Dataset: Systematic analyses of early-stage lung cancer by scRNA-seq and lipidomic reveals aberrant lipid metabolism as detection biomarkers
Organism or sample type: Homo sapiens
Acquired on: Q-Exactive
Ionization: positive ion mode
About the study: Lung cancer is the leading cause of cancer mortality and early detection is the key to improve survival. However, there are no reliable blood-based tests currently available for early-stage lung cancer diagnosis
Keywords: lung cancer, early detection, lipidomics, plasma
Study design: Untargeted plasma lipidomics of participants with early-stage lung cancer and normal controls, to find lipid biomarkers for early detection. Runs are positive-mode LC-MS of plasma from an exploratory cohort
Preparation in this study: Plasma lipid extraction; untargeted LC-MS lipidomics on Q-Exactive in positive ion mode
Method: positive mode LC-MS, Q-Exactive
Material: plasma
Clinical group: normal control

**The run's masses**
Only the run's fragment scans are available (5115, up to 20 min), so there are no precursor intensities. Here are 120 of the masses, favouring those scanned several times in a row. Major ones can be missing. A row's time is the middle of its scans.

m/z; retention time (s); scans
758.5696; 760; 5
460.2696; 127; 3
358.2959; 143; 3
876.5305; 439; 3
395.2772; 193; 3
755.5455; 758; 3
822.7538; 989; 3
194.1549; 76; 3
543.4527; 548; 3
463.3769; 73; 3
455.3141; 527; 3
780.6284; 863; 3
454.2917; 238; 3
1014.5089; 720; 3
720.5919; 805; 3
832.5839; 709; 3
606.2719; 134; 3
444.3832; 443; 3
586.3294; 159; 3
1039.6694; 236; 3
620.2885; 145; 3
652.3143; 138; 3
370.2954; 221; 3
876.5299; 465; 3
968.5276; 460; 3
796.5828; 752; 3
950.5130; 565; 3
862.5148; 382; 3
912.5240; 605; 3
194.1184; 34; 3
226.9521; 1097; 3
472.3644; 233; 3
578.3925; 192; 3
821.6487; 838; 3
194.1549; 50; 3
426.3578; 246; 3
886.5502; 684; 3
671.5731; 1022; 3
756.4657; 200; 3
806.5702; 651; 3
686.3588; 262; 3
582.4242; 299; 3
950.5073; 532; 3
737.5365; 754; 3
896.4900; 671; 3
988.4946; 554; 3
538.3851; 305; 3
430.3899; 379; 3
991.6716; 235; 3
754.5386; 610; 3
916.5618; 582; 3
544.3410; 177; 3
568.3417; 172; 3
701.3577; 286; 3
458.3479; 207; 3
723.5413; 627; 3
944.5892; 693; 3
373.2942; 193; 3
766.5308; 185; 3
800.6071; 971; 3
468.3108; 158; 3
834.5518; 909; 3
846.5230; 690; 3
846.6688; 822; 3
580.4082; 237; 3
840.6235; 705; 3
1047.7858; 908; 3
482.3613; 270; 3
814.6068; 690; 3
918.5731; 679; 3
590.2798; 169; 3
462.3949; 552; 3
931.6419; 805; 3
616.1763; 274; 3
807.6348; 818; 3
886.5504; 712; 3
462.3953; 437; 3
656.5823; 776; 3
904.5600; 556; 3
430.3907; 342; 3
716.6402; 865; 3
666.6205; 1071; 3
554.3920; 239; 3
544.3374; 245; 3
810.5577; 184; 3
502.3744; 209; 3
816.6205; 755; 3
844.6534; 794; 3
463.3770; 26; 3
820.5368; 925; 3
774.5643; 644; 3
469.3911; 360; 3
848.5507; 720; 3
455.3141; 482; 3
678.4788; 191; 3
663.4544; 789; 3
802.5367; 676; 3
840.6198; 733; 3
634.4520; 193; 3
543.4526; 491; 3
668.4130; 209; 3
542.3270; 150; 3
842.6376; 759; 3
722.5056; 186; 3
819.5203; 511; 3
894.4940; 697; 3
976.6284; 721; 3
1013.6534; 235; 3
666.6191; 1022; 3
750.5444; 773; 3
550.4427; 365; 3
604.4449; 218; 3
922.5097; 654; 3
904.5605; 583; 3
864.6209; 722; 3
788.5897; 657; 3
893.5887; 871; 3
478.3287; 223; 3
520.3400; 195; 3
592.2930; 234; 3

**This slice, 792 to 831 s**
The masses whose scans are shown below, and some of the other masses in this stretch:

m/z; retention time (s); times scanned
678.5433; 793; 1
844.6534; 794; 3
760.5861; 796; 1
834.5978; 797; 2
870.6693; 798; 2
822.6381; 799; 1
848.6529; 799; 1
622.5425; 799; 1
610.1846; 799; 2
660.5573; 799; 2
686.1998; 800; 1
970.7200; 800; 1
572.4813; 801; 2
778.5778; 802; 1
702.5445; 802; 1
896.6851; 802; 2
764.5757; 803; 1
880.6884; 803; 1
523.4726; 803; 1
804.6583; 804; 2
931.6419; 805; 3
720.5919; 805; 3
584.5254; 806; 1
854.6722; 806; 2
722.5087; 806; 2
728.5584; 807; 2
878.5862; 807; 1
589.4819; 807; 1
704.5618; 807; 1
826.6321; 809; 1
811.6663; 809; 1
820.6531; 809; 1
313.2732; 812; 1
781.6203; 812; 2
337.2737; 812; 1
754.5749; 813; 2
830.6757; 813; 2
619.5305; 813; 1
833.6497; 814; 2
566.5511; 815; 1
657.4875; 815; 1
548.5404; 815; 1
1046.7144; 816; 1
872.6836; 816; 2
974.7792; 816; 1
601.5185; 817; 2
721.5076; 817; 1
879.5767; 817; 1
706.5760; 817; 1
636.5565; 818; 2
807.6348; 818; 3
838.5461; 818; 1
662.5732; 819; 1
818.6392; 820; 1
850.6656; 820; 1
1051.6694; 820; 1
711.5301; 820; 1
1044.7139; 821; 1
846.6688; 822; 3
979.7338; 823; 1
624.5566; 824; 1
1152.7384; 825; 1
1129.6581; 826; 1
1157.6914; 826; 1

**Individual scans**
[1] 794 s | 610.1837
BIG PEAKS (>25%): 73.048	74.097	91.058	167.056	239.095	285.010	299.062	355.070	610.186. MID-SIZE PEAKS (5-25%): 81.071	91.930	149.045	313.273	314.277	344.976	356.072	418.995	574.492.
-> Reads as siloxane background ion. Estimated probability 0.95.

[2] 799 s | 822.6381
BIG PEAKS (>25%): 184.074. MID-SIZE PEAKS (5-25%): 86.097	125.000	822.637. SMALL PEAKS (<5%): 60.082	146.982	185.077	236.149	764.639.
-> Likely the lipid PC O-40:5 (C48H88NO7P, [M+H]+). Estimated probability 0.89.
Peak formulas, by exact mass: 86.097 C5H12N+ | 125.000 C2H6O4P+ | 184.074 C5H15NO4P+ | 822.637 precursor

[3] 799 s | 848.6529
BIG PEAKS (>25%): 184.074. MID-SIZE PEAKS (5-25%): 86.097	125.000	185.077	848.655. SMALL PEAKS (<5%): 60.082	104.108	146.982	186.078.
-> Ion C50H91NO7P+, likely [M+H]+ of C50H90NO7P; structure open. Estimated probability 0.88.
Peak formulas, by exact mass: 86.097 C5H12N+ | 125.000 C2H6O4P+ | 184.074 C5H15NO4P+ | 848.655 precursor

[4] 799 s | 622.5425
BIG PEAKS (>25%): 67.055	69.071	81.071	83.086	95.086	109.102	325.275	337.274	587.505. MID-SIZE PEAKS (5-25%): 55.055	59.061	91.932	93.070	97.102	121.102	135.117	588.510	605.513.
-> diacylglycerol; DG 17:1_18:2; C38H68O5; [M+NH4]+. Chain lengths come from the fragments; sn-positions and double-bond positions are open.
Peak formulas, by exact mass: 55.055 C4H7+ | 67.055 C5H7+ | 69.071 C5H9+ | 81.071 C6H9+ | 83.086 C6H11+ | 93.070 C7H9+ | 95.086 C7H11+ | 97.102 C7H13+ | 109.102 C8H13+ | 121.102 C9H13+ | 135.117 C10H15+ | 325.275 C20H37O3+ | 337.274 C21H37O3+ | 587.505 C38H67O4+ (loss of H2O + NH3) | 605.513 C38H69O5+ (loss of NH3)

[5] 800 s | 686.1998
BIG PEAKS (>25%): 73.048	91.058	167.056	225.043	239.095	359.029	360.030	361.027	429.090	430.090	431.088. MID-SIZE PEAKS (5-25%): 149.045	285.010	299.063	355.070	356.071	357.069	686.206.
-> Reads as siloxane background ion. Estimated probability 0.95.

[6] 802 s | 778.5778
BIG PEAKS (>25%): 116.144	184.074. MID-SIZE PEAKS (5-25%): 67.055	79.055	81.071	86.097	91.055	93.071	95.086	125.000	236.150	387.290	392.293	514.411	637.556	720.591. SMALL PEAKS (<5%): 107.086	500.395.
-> Composition C45H81NO7P+; not identified further. This scan alone may not settle the call. Estimated probability 0.93.
Peak formulas, by exact mass: 67.055 C5H7+ | 79.055 C6H7+ | 81.071 C6H9+ | 86.097 C5H12N+ | 91.055 C7H7+ | 93.071 C7H9+ | 95.086 C7H11+ | 107.086 C8H11+ | 116.144 C7H18N+ | 125.000 C2H6O4P+ | 184.074 C5H15NO4P+ | 387.290 C25H39O3+ | 392.293 C20H43NO4P+

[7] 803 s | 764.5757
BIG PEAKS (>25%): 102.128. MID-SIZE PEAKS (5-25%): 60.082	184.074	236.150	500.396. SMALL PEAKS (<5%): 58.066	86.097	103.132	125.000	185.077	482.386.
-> By mass alone: 102.128 C6H16N+, 60.082 C3H10N+. No formula scored well. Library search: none.

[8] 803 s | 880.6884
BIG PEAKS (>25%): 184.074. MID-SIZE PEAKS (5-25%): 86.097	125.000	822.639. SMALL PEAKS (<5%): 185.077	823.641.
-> Ion C51H95NO8P+, likely [M+H]+ of C51H94NO8P; structure open. This scan alone may not settle the call. Estimated probability 0.77.
Peak formulas, by exact mass: 86.097 C5H12N+ | 125.000 C2H6O4P+ | 184.074 C5H15NO4P+ | 822.639 C48H89NO7P+ (loss of C3H6O)

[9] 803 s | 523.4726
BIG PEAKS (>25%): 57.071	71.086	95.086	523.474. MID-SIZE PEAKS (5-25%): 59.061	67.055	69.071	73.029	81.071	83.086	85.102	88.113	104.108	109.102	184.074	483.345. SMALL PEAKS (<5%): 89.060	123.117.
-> By mass alone: 104.108 C5H14NO+, 95.086 C7H11+, 89.060 C4H9O2+, 88.113 C5H14N+, 85.102 C6H13+, 83.086 C6H11+, 81.071 C6H9+, 73.029 C3H5O2+, 71.086 C5H11+, 69.071 C5H9+, 67.055 C5H7+, 59.061 C2H7N2+, 57.071 C4H9+. No formula scored well. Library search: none.

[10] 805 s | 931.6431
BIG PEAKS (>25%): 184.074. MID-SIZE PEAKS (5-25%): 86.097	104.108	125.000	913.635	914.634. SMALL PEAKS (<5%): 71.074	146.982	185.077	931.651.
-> Precursor loses H2O to 913.635. By mass alone: 104.108 C5H14NO+, 86.097 C5H12N+. No formula scored well. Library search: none.

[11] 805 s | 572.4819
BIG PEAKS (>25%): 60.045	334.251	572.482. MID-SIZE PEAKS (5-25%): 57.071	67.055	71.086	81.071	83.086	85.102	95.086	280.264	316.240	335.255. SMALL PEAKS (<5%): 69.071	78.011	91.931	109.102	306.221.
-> Ion formula probably C35H67KNO2+. This ion alone may not settle the call. Estimated probability 0.67.
Peak formulas, by exact mass: 57.071 C4H9+ | 60.045 C2H6NO+ | 67.055 C5H7+ | 69.071 C5H9+ | 71.086 C5H11+ | 81.071 C6H9+ | 83.086 C6H11+ | 85.102 C6H13+ | 95.086 C7H11+ | 109.102 C8H13+ | 280.264 C18H34NO+ | 306.221 C17H33KNO+ | 316.240 C19H35KN+ | 334.251 C19H37KNO+ | 572.482 precursor

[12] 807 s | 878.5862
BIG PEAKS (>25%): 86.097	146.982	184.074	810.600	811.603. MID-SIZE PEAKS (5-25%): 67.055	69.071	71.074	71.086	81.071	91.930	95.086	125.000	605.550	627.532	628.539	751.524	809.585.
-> Ion formula probably C47H86NNaO10P+. This ion alone may not settle the call. Estimated probability 0.85.
Peak formulas, by exact mass: 67.055 C5H7+ | 69.071 C5H9+ | 71.086 C5H11+ | 81.071 C6H9+ | 86.097 C5H12N+ | 95.086 C7H11+ | 146.982 C2H5NaO4P+

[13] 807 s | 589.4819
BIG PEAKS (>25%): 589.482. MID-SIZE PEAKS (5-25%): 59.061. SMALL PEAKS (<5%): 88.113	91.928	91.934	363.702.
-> Composition C35H66NaO5+; not identified further. This ion alone may not settle the call.

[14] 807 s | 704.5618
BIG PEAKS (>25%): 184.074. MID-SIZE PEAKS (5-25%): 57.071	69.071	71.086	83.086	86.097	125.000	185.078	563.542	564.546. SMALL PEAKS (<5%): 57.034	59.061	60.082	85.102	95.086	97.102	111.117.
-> Ion formula probably C39H79NO7P+. Estimated probability 0.79.
Peak formulas, by exact mass: 57.071 C4H9+ | 69.071 C5H9+ | 71.086 C5H11+ | 83.086 C6H11+ | 85.102 C6H13+ | 86.097 C5H12N+ | 125.000 C2H6O4P+ | 184.074 C5H15NO4P+ | 563.542 C37H71O3+

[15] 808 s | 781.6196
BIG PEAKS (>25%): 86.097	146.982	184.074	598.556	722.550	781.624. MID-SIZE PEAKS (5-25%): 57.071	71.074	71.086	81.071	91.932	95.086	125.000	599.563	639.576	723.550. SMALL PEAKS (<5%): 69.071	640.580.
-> Ion formula probably C43H87N2NaO6P+. Estimated probability 0.75.
Peak formulas, by exact mass: 57.071 C4H9+ | 69.071 C5H9+ | 71.086 C5H11+ | 81.071 C6H9+ | 86.097 C5H12N+ | 95.086 C7H11+ | 722.550 C40H78NNaO6P+ (loss of C3H9N) | 723.550 C39H77N2NaO6P+ (loss of C4H10) | 781.624 precursor

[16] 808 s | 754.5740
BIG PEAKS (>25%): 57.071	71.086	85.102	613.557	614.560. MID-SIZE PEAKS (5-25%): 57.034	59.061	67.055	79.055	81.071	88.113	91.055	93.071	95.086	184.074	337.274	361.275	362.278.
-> Ion formula probably C43H81NO7P+. Estimated probability 0.88.
Peak formulas, by exact mass: 57.034 C3H5O+ | 57.071 C4H9+ | 67.055 C5H7+ | 71.086 C5H11+ | 79.055 C6H7+ | 81.071 C6H9+ | 85.102 C6H13+ | 88.113 C5H14N+ | 91.055 C7H7+ | 93.071 C7H9+ | 95.086 C7H11+ | 184.074 C5H15NO4P+ | 337.274 C21H37O3+ | 361.275 C23H37O3+ | 613.557 C41H73O3+

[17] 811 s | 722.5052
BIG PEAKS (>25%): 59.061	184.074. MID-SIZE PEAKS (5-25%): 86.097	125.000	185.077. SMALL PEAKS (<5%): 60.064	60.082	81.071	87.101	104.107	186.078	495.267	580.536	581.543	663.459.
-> By mass alone: 86.097 C5H12N+, 59.061 C2H7N2+. No formula scored well. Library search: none.

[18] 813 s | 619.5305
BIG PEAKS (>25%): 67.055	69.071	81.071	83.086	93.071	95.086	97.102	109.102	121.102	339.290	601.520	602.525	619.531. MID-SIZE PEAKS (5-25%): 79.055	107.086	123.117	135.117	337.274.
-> Ion C39H71O5+, likely [M+H]+ of C39H70O5; structure open. Estimated probability 0.82.
Peak formulas, by exact mass: 67.055 C5H7+ | 69.071 C5H9+ | 79.055 C6H7+ | 81.071 C6H9+ | 83.086 C6H11+ | 93.071 C7H9+ | 95.086 C7H11+ | 97.102 C7H13+ | 107.086 C8H11+ | 109.102 C8H13+ | 121.102 C9H13+ | 123.117 C9H15+ | 135.117 C10H15+ | 337.274 C21H37O3+ | 339.290 C21H39O3+ | 601.520 C39H69O4+ (loss of H2O) | 619.531 precursor

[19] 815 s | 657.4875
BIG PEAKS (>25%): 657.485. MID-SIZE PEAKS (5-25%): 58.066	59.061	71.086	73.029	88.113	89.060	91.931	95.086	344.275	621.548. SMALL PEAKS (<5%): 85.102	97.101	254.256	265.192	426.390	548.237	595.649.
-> Comes out with scan 18, and together they fit one molecule, C39H70O5, as [M+H]+ there and [M+K]+ here. The ion is then C39H70KO5+.

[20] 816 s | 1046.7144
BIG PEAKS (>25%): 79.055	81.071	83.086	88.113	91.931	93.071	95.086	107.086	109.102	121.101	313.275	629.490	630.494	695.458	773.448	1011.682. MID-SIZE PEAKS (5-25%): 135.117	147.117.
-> Precursor loses H2O + NH3 to 1011.682. By mass alone: 109.102 C8H13+, 95.086 C7H11+, 93.071 C7H9+, 88.113 C5H14N+, 83.086 C6H11+, 81.071 C6H9+, 79.055 C6H7+. No formula scored well. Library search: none.

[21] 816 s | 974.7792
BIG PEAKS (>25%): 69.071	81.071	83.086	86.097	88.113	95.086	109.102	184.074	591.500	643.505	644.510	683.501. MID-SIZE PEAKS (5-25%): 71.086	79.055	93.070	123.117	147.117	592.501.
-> By mass alone: 109.102 C8H13+, 95.086 C7H11+, 93.070 C7H9+, 88.113 C5H14N+, 86.097 C5H12N+, 83.086 C6H11+, 81.071 C6H9+, 79.055 C6H7+, 71.086 C5H11+, 69.071 C5H9+. No formula scored well. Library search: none.

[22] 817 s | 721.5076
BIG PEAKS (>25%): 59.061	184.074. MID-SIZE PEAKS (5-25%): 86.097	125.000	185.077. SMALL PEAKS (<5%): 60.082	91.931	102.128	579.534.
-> By mass alone: 86.097 C5H12N+, 59.061 C2H7N2+. No formula scored well. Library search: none.

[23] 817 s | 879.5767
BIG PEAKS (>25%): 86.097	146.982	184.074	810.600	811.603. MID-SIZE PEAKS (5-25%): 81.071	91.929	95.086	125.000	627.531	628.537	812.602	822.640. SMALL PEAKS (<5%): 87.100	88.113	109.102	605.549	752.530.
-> By mass alone: 95.086 C7H11+, 86.097 C5H12N+, 81.071 C6H9+. No formula scored well. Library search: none.

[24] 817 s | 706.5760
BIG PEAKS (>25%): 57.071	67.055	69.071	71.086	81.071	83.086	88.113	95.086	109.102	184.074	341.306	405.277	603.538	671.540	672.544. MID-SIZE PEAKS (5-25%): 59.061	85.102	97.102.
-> Precursor loses H2O + NH3 to 671.540. By mass alone: 109.102 C8H13+, 97.102 C7H13+, 95.086 C7H11+, 88.113 C5H14N+, 85.102 C6H13+, 83.086 C6H11+, 81.071 C6H9+, 71.086 C5H11+, 69.071 C5H9+, 67.055 C5H7+, 59.061 C2H7N2+, 57.071 C4H9+. No formula scored well. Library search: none.

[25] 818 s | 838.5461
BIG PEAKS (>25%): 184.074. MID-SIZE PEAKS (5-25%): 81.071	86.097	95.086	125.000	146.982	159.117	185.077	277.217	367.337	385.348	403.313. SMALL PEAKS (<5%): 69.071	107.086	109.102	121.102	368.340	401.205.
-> By mass alone: 95.086 C7H11+, 86.097 C5H12N+, 81.071 C6H9+. No formula scored well. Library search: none.

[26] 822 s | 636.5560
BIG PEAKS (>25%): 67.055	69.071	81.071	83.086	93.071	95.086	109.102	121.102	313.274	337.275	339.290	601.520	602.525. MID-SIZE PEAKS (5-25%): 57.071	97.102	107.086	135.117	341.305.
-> Appears at about the same time as scan 18, and together they fit one molecule, C39H70O5, as [M+H]+ there and [M+NH4]+ here. Lipid: DG 36:3 (C39H70O5, [M+NH4]+). Only the total of carbons and double bonds is known.
Peak formulas, by exact mass: 57.071 C4H9+ | 67.055 C5H7+ | 69.071 C5H9+ | 81.071 C6H9+ | 83.086 C6H11+ | 93.071 C7H9+ | 95.086 C7H11+ | 97.102 C7H13+ | 107.086 C8H11+ | 109.102 C8H13+ | 121.102 C9H13+ | 135.117 C10H15+ | 313.274 C19H37O3+ | 337.275 C21H37O3+ | 339.290 C21H39O3+ | 341.305 C21H41O3+ | 601.520 C39H69O4+ (loss of H2O + NH3)

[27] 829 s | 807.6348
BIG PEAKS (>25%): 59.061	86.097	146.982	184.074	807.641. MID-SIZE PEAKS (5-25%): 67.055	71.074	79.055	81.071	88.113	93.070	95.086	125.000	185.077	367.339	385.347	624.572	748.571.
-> Ion formula probably C45H89N2NaO6P+. Estimated probability 0.76.
Peak formulas, by exact mass: 59.061 C2H7N2+ | 67.055 C5H7+ | 79.055 C6H7+ | 81.071 C6H9+ | 86.097 C5H12N+ | 88.113 C5H14N+ | 93.070 C7H9+ | 95.086 C7H11+ | 748.571 C42H80NNaO6P+ (loss of C3H9N) | 807.641 precursor

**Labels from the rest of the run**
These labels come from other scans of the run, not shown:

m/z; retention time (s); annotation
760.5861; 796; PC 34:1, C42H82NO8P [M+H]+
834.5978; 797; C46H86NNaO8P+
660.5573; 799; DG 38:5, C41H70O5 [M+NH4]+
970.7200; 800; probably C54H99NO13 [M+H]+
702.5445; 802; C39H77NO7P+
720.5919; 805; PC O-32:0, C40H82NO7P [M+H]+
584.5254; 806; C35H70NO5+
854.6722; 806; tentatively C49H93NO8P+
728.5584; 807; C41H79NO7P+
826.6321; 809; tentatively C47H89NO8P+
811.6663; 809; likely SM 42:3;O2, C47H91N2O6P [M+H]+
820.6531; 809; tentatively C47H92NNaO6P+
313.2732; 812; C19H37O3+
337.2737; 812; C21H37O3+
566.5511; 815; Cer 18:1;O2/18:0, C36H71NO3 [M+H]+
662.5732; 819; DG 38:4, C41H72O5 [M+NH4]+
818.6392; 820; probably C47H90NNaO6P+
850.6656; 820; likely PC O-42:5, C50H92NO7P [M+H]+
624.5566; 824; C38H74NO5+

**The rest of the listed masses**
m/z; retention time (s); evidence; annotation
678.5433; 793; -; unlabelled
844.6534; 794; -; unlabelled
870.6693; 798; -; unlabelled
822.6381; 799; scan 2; likely PC O-40:5, C48H88NO7P [M+H]+
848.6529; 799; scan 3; probably C50H90NO7P [M+H]+
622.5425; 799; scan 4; DG 17:1_18:2, C38H68O5 [M+NH4]+
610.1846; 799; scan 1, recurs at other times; probably a siloxane background ion (perhaps background, or a peak's tail)
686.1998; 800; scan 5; probably a siloxane background ion
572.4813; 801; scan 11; tentatively C35H67KNO2+
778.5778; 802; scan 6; probably C45H81NO7P+
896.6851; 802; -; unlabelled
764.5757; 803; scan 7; unlabelled
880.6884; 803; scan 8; probably C51H94NO8P [M+H]+
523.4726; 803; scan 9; unlabelled
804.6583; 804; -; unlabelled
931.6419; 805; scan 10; unlabelled
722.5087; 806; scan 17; unlabelled
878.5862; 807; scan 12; tentatively C47H86NNaO10P+
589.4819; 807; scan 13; probably C35H66NaO5+
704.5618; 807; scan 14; tentatively C39H79NO7P+
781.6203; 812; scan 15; tentatively C43H87N2NaO6P+
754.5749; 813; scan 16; tentatively C43H81NO7P+
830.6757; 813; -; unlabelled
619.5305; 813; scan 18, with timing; probably [M+H]+ of the molecule that gives 636.5565 (DG 36:3)
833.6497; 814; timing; probably [M+Na]+ of the molecule that gives 811.6663 (likely SM 42:3;O2)
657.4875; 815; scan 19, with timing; probably [M+K]+ of the molecule that gives 636.5565 (DG 36:3)
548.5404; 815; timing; probably [M+H-H2O]+ of the molecule that gives 566.5511 (Cer 18:1;O2/18:0)
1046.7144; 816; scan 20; unlabelled
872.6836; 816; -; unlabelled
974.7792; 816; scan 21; unlabelled
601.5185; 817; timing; probably [M+H-H2O]+ of the molecule that gives 636.5565 (DG 36:3)
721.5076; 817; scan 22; unlabelled
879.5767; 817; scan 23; unlabelled
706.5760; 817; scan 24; unlabelled
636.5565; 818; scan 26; DG 36:3, C39H70O5 [M+NH4]+
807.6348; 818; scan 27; tentatively C45H89N2NaO6P+
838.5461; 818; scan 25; unlabelled
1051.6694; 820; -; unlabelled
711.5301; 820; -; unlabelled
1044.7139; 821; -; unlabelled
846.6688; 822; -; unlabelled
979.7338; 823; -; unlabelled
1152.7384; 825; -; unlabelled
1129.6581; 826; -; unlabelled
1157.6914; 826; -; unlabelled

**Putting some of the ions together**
- At 809 s, 2 masses probably come from one molecule, likely SM 42:3;O2 (C47H91N2O6P): 811.6663 [M+H]+ and 833.6497 [M+Na]+.
- At 815 s, 2 masses probably come from one molecule, Cer 18:1;O2/18:0 (C36H71NO3): 566.5511 [M+H]+ and 548.5404 [M+H-H2O]+.
- At 818 s, 4 masses probably come from one molecule, DG 36:3 (C39H70O5): 636.5565 [M+NH4]+, 619.5305 [M+H]+, 657.4875 [M+K]+ and 601.5185 [M+H-H2O]+.